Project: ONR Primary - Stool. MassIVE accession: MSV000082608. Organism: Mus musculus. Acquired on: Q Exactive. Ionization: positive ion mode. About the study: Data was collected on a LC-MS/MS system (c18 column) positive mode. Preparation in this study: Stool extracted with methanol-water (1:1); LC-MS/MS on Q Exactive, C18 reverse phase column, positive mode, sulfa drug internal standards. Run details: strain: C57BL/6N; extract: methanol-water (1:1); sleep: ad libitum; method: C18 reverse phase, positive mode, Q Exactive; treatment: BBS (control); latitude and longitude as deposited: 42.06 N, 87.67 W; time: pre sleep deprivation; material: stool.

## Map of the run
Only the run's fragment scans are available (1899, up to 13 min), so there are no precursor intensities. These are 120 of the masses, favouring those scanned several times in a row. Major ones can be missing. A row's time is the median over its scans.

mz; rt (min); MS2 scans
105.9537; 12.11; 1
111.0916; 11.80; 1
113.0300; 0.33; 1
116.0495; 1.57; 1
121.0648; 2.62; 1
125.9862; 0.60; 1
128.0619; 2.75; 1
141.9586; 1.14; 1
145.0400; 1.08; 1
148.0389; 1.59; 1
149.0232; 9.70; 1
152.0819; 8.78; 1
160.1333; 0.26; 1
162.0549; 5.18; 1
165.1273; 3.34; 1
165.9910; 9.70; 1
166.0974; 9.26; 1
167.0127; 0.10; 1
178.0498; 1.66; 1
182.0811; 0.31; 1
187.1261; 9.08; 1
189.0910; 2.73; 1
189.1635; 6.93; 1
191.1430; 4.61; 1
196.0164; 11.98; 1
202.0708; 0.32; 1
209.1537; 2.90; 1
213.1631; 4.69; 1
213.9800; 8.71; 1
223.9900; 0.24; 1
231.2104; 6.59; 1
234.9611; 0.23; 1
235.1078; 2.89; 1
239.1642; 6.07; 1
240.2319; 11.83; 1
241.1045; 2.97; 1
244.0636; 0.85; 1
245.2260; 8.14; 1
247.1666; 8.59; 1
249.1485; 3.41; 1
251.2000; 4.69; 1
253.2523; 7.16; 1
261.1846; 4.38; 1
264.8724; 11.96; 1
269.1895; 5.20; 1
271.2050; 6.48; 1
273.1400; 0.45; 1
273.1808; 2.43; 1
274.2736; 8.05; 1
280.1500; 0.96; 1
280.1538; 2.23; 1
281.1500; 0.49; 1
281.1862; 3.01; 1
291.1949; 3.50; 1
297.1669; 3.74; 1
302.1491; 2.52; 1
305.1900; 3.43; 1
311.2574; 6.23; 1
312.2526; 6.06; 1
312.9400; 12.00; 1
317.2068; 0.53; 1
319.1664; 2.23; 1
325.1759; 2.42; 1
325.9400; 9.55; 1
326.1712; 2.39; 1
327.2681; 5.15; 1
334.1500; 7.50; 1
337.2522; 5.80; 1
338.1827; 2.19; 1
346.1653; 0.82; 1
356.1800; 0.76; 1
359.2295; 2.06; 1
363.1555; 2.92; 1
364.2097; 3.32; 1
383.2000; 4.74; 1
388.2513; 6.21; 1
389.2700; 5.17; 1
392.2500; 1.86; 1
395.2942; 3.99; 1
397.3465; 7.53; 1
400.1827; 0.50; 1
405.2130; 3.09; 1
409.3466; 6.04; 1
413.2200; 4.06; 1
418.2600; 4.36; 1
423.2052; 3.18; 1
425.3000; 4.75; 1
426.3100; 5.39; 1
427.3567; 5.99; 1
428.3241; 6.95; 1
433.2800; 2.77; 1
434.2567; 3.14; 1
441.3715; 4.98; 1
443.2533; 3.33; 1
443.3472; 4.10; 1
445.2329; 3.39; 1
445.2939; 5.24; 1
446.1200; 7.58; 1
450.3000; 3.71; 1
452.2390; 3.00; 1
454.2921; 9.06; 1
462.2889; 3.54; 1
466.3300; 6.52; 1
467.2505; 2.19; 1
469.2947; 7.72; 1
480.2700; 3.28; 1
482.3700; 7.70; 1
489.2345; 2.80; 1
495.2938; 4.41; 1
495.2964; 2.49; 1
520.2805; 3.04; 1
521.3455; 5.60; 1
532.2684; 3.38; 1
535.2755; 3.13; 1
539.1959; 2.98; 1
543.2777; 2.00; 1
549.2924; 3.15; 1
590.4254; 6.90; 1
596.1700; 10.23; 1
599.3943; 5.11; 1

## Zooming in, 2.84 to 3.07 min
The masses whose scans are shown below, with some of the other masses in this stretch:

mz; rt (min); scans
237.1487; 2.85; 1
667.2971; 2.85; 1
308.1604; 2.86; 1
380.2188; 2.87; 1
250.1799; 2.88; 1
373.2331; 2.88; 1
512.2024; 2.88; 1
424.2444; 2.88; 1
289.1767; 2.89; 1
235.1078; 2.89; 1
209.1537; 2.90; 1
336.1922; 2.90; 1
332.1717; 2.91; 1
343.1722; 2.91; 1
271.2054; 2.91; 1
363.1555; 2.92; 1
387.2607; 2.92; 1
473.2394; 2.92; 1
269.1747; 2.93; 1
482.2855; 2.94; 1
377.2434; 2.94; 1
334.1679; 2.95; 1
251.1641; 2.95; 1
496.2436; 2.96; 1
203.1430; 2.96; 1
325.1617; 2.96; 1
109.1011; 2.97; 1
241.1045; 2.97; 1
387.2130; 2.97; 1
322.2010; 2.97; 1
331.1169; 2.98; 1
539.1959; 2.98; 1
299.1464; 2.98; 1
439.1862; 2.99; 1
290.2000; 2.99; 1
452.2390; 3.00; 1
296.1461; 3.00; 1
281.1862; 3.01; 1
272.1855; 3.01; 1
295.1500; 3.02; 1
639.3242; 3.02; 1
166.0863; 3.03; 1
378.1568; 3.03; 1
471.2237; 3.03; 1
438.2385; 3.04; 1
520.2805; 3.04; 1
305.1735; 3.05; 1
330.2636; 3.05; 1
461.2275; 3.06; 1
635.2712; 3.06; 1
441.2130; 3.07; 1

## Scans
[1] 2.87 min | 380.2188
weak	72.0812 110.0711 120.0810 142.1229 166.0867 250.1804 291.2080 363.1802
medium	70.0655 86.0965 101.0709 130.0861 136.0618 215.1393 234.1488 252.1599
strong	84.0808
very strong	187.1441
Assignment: [M+H]+ of C19H29N3O5; a weak lead is Thr-Ile-Phe, CCC(C)C(NC(=O)C(N)C(C)O)C(=O)NC(Cc1ccccc1)C(=O)O or something close to it.
Structure candidates for C19H29N3O5 [M+H]+, most likely first:
0.44 Thr-Ile-Phe, CCC(C)C(NC(=O)C(N)C(C)O)C(=O)NC(Cc1ccccc1)C(=O)O
0.07 Thr-Leu-Phe, CC(C)CC(NC(=O)C(N)C(C)O)C(=O)NC(Cc1ccccc1)C(=O)O
0.49 none of these
Peak assignments:
252.1599 = C14H22NO3+ (C5H8N2O2 lost)
250.1804 = C15H24NO2+ (C4H6N2O3 lost)
234.1488 = C14H20NO2+ (C5H10N2O3 lost)
215.1393 = C10H19N2O3+ (C9H11NO2 lost)
187.1441 = C9H19N2O2+ (C10H11NO3 lost)
166.0867 = C9H12NO2+
142.1229 = C8H16NO+
130.0861 = C6H12NO2+
110.0711 = C5H8N3+
101.0709 = C4H9N2O+
86.0965 = C5H12N+
84.0808 = C5H10N+
72.0812 = C4H10N+
70.0655 = C4H8N+

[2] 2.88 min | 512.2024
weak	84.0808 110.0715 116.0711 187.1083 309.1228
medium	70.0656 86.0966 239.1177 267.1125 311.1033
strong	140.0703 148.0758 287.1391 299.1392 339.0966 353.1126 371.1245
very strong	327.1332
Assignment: Best ion formula, uncertain: C26H30N3O8+.
Peak assignments:
371.1245 = C19H19N2O6+ (C7H11NO2 lost)
353.1126 = C19H17N2O5+ (C7H13NO3 lost)
339.0966 = C18H15N2O5+ (C8H15NO3 lost)
327.1332 = C18H19N2O4+ (C8H11NO4 lost)
311.1033 = C17H15N2O4+
309.1228 = C18H17N2O3+
299.1392 = C17H19N2O3+
287.1391 = C16H19N2O3+
267.1125 = C16H15N2O2+
239.1177 = C15H15N2O+
187.1083 = C8H15N2O3+
148.0758 = C9H10NO+
140.0703 = C7H10NO2+
116.0711 = C5H10NO2+
110.0715 = C5H8N3+
86.0966 = C5H12N+
84.0808 = C5H10N+
70.0656 = C4H8N+

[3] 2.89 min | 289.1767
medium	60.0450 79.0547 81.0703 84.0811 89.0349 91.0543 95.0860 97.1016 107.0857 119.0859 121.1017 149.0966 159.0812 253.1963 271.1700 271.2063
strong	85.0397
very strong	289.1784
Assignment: Small ions: 149.0966 C10H13O+, 121.1017 C9H13+, 119.0859 C9H11+, 107.0857 C8H11+, 97.1016 C7H13+, 95.0860 C7H11+, 91.0543 C7H7+, 85.0397 C3H5N2O+, 84.0811 C5H10N+, 81.0703 C6H9+, 79.0547 C6H7+, 60.0450 C2H6NO+. Formula: undetermined. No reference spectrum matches.

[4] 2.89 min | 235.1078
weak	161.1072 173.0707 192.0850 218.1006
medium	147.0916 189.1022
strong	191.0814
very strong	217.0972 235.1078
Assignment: [M+H]+ of C12H14N2O3; best candidate, uncertain: 4-(2-hydroxyethyl)-6,7-dimethyl-1H-quinoxaline-2,3-dione, Cc1cc2[nH]c(=O)c(=O)n(CCO)c2cc1C.
Structure candidates for C12H14N2O3 [M+H]+, most likely first:
0.56 4-(2-hydroxyethyl)-6,7-dimethyl-1H-quinoxaline-2,3-dione, Cc1cc2[nH]c(=O)c(=O)n(CCO)c2cc1C
0.44 none of these
Peak assignments:
235.1078 = C12H15N2O3+ (precursor)
217.0972 = C12H13N2O2+ (H2O lost)
191.0814 = C10H11N2O2+ (C2H4O lost)
189.1022 = C11H13N2O+ (CH2O2 lost)
173.0707 = C10H9N2O+ (C2H6O2 lost)
161.1072 = C10H13N2+ (C2H2O3 lost)
147.0916 = C9H11N2+ (C3H4O3 lost)

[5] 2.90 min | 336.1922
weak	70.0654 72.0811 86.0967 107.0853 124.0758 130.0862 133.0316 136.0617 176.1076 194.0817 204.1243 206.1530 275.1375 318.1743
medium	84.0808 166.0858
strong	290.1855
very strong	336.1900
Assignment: Formula candidates: C17H26N3O4+ 0.56. The first would be C17H25N3O4 as [M+H]+. Under C17H26N3O4+: assigned ions: 290.1855 C16H24N3O2+, 206.1530 C13H20NO+, 194.0817 C10H12NO3+, 176.1076 C11H14NO+, 166.0858 C9H12NO2+, 130.0862 C6H12NO2+, 124.0758 C7H10NO+, 107.0853 C8H11+, 86.0967 C5H12N+, 84.0808 C5H10N+, 72.0811 C4H10N+, 70.0654 C4H8N+. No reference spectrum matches.

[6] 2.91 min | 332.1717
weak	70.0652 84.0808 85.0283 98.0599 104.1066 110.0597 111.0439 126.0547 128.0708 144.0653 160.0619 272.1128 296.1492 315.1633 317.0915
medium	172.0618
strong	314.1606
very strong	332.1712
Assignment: Losses from the precursor: H2O to 314.1606. Formula candidates: C16H22N5O3+ 0.72. The first would be C16H21N5O3 as [M+H]+. Under C16H22N5O3+: fragments: 314.1606 C16H20N5O2+, 172.0618 C8H6N5+, 160.0619 C7H6N5+, 144.0653 C6H10NO3+, 128.0708 C6H10NO2+, 111.0439 C6H7O2+, 104.1066 C5H14NO+, 85.0283 C4H5O2+, 84.0808 C5H10N+, 70.0652 C4H8N+. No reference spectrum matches.

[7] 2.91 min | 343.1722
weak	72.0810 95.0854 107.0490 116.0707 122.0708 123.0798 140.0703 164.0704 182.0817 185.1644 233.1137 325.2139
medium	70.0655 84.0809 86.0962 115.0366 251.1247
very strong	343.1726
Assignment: Small ions: 122.0708 C6H8N3+, 116.0707 C5H10NO2+, 107.0490 C7H7O+, 95.0854 C7H11+, 86.0962 C5H12N+, 84.0809 C5H10N+, 72.0810 C4H10N+, 70.0655 C4H8N+. Formula candidates: C13H23N6O5+ 0.26. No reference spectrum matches.

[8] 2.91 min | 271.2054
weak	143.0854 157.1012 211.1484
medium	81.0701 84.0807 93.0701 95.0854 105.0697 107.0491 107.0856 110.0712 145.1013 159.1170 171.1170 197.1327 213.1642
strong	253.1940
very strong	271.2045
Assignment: Losses from the precursor: H2O to 253.1940. Small ions: 171.1170 C13H15+, 159.1170 C12H15+, 157.1012 C12H13+, 145.1013 C11H13+, 143.0854 C11H11+, 107.0856 C8H11+, 107.0491 C7H7O+, 105.0697 C8H9+, 95.0854 C7H11+, 93.0701 C7H9+, 81.0701 C6H9+. Formula: undetermined. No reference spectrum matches.

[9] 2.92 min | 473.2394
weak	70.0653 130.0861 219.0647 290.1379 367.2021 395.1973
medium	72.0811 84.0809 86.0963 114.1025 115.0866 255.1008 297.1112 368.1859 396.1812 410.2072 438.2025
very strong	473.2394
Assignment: Losses from the precursor: H2O + NH3 to 438.2025. Small ions: 130.0861 C6H12NO2+, 115.0866 C5H11N2O+, 114.1025 C5H12N3+, 86.0963 C5H12N+, 84.0809 C5H10N+, 72.0811 C4H10N+, 70.0653 C4H8N+. Formula candidates: C24H33N4O6+ 0.21. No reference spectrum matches.

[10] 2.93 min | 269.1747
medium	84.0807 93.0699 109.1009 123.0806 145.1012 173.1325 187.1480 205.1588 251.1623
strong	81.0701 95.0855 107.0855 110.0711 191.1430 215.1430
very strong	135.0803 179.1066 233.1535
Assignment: Losses from the precursor: 2 H2O to 233.1535, 3 H2O to 215.1430, CH2O2 + H2O to 205.1588. Small ions: 135.0803 C9H11O+, 123.0806 C8H11O+, 110.0711 C5H8N3+, 109.1009 C8H13+, 107.0855 C8H11+, 95.0855 C7H11+, 93.0699 C7H9+, 84.0807 C5H10N+, 81.0701 C6H9+. Formula: undetermined. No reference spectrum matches.

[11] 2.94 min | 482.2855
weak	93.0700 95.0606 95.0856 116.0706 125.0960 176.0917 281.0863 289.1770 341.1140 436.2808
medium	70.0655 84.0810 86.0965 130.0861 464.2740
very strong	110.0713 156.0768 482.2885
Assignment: Losses from the precursor: H2O to 464.2740. Formula candidates: C24H40N3O7+ 0.88. The first would be C24H39N3O7 as [M+H]+. Under C24H40N3O7+: peaks explained: 464.2740 C24H38N3O6+, 436.2808 C23H38N3O5+, 289.1770 C13H25N2O5+, 176.0917 C7H14NO4+, 156.0768 C6H10N3O2+, 130.0861 C6H12NO2+, 125.0960 C8H13O+, 116.0706 C5H10NO2+, 110.0713 C5H8N3+, 95.0856 C7H11+, 95.0606 C5H7N2+, 93.0700 C7H9+, 86.0965 C5H12N+, 84.0810 C5H10N+, 70.0655 C4H8N+. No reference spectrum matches.

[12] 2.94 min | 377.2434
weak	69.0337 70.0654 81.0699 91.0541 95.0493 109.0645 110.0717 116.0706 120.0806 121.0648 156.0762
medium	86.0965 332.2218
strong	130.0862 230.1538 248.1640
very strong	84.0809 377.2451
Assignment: Losses from the precursor: CH3NO to 332.2218. Formula candidates: C21H33N2O4+ 0.78. The first would be C21H32N2O4 as [M+H]+. Under C21H33N2O4+: fragment formulas: 332.2218 C20H30NO3+, 248.1640 C15H22NO2+, 230.1538 C15H20NO+, 130.0862 C6H12NO2+, 121.0648 C8H9O+, 95.0493 C6H7O+, 86.0965 C5H12N+, 84.0809 C5H10N+, 70.0654 C4H8N+. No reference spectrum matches. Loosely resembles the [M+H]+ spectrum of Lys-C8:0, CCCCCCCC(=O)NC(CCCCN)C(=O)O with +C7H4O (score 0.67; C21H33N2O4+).

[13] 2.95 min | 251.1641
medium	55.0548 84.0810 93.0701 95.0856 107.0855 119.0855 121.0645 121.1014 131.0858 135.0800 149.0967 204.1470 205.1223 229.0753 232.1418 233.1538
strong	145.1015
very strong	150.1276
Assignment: Losses from the precursor: H2O to 233.1538, C2H6O to 205.1223. Small ions: 149.0967 C10H13O+, 145.1015 C11H13+, 131.0858 C10H11+, 121.1014 C9H13+, 119.0855 C9H11+, 107.0855 C8H11+, 95.0856 C7H11+, 93.0701 C7H9+, 84.0810 C5H10N+, 55.0548 C4H7+. Formula: undetermined. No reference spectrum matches.

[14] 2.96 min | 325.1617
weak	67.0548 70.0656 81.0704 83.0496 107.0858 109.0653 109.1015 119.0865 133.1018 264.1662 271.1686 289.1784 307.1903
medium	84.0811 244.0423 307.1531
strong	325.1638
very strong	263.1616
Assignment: Small ions: 133.1018 C10H13+, 109.1015 C8H13+, 109.0653 C7H9O+, 84.0811 C5H10N+, 83.0496 C5H7O+, 81.0704 C6H9+. Formula: undetermined. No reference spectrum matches.

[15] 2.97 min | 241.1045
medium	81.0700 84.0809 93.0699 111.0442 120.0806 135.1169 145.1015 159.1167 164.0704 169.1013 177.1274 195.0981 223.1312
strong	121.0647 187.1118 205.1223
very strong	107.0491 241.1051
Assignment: Losses from the precursor: CH2O2 to 195.0981. Small ions: 169.1013 C13H13+, 120.0806 C8H10N+, 84.0809 C5H10N+, 81.0700 C6H9+. Formula: undetermined. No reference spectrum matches.

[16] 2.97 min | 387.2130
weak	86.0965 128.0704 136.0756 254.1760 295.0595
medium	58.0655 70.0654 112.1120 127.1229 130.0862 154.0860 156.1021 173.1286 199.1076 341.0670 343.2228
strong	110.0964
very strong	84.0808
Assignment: Losses from the precursor: CO2 to 343.2228. Small ions: 173.1286 C8H17N2O2+, 156.1021 C8H14NO2+, 154.0860 C8H12NO2+, 136.0756 C8H10NO+, 130.0862 C6H12NO2+, 128.0704 C6H10NO2+, 127.1229 C7H15N2+, 112.1120 C7H14N+, 110.0964 C7H12N+, 86.0965 C5H12N+, 84.0808 C5H10N+, 70.0654 C4H8N+, 58.0655 C3H8N+. Formula candidates: C18H31N2O7+ 0.20. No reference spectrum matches.

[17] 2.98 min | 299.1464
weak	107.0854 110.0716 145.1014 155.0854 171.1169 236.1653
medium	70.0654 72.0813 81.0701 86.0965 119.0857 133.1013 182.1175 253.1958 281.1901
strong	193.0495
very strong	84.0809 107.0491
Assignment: Small ions: 171.1169 C13H15+, 155.0854 C12H11+, 145.1014 C11H13+, 133.1013 C10H13+, 119.0857 C9H11+, 107.0854 C8H11+, 107.0491 C7H7O+, 86.0965 C5H12N+, 84.0809 C5H10N+, 81.0701 C6H9+, 72.0813 C4H10N+, 70.0654 C4H8N+. Formula: undetermined. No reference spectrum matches.

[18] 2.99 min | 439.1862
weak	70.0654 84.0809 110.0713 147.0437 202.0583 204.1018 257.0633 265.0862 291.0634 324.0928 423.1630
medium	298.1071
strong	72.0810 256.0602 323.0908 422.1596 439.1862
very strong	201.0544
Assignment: C24H27N2O6+; most likely C24H26N2O6 as [M+H]+. No structure assigned.
Peak assignments:
439.1862 = C24H27N2O6+ (precursor)
422.1596 = C24H24NO6+ (NH3 lost)
323.0908 = C19H15O5+ (C5H12N2O lost)
298.1071 = C17H16NO4+ (C7H11NO2 lost)
256.0602 = C14H10NO4+ (C10H17NO2 lost)
204.1018 = C12H14NO2+
201.0544 = C12H9O3+
147.0437 = C9H7O2+
84.0809 = C5H10N+
72.0810 = C4H10N+
70.0654 = C4H8N+

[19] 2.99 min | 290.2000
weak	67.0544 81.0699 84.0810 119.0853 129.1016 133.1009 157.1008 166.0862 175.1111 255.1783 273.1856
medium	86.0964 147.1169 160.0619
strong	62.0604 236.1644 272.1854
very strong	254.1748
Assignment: Small ions: 86.0964 C5H12N+, 84.0810 C5H10N+, 81.0699 C6H9+, 62.0604 C2H8NO+. Formula: undetermined. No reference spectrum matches.

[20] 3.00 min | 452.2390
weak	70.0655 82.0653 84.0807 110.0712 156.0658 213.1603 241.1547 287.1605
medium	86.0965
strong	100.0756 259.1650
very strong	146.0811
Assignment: C22H34N3O7+; most likely C22H33N3O7 as [M+H]+. No structure assigned.
Peak assignments:
287.1605 = C13H23N2O5+ (C9H11NO2 lost)
259.1650 = C12H23N2O4+ (C10H11NO3 lost)
213.1603 = C11H21N2O2+
146.0811 = C6H12NO3+
100.0756 = C5H10NO+
86.0965 = C5H12N+
84.0807 = C5H10N+
70.0655 = C4H8N+

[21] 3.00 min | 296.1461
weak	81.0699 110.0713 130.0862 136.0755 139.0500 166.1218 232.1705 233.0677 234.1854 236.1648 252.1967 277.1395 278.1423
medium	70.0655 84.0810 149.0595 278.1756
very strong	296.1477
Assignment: Small ions: 130.0862 C6H12NO2+, 84.0810 C5H10N+, 81.0699 C6H9+, 70.0655 C4H8N+. Formula: undetermined. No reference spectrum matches.

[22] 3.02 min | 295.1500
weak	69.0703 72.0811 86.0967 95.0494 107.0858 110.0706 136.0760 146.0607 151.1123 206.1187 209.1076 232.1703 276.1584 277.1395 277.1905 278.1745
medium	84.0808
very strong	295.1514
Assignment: Losses from the precursor: H2O to 277.1395. Small ions: 151.1123 C10H15O+, 110.0706 C5H8N3+, 107.0858 C8H11+, 95.0494 C6H7O+, 86.0967 C5H12N+, 84.0808 C5H10N+, 72.0811 C4H10N+, 69.0703 C5H9+. Formula: undetermined. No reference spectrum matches.

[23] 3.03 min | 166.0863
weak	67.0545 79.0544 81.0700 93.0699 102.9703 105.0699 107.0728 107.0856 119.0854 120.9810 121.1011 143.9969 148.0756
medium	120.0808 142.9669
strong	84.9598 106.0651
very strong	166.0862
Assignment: C9H12NO2+; most likely C9H11NO2 as [M+H]+. No structure assigned.

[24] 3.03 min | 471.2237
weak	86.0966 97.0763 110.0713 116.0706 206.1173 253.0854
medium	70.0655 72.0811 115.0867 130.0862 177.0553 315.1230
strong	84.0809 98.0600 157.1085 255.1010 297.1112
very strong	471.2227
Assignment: Small ions: 157.1085 C6H13N4O+, 130.0862 C6H12NO2+, 116.0706 C5H10NO2+, 115.0867 C5H11N2O+, 110.0713 C5H8N3+, 98.0600 C5H8NO+, 97.0763 C5H9N2+, 86.0966 C5H12N+, 84.0809 C5H10N+, 72.0811 C4H10N+, 70.0655 C4H8N+. Formula candidates: C24H31N4O6+ 0.18. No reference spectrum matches.

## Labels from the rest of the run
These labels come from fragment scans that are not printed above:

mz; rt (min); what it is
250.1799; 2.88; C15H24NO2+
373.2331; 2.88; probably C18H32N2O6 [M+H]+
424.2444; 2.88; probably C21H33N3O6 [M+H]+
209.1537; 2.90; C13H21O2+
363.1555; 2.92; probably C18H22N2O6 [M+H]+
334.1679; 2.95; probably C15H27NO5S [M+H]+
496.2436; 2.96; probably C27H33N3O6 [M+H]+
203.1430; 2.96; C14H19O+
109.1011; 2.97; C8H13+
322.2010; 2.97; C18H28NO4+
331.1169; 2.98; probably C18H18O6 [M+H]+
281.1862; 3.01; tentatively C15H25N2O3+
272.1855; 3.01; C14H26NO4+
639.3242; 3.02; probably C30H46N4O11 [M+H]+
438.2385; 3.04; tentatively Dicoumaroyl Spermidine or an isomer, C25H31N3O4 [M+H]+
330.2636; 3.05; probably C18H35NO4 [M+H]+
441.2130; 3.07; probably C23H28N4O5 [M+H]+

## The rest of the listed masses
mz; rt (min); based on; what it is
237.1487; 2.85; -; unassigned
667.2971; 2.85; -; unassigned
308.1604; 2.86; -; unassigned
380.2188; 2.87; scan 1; tentatively Thr-Ile-Phe or an isomer, C19H29N3O5 [M+H]+
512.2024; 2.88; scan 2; tentatively C26H30N3O8+
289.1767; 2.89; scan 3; unassigned
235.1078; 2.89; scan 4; tentatively 4-(2-hydroxyethyl)-6,7-dimethyl-1H-quinoxaline-2,3-dione, C12H14N2O3 [M+H]+
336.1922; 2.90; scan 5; unassigned
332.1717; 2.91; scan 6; unassigned
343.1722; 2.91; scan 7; unassigned
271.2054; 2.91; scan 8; unassigned
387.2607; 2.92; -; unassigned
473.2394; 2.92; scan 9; unassigned
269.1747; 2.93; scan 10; unassigned
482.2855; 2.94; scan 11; unassigned
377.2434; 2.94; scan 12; unassigned
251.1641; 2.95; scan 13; unassigned
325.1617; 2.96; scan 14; unassigned
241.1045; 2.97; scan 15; unassigned
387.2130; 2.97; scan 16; unassigned
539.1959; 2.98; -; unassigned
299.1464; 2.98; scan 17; unassigned
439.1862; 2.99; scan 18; probably C24H26N2O6 [M+H]+
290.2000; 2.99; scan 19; unassigned
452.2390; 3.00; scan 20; probably C22H33N3O7 [M+H]+
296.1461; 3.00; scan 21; unassigned
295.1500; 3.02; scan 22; unassigned
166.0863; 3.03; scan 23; probably C9H11NO2 [M+H]+
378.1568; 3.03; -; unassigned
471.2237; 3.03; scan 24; unassigned
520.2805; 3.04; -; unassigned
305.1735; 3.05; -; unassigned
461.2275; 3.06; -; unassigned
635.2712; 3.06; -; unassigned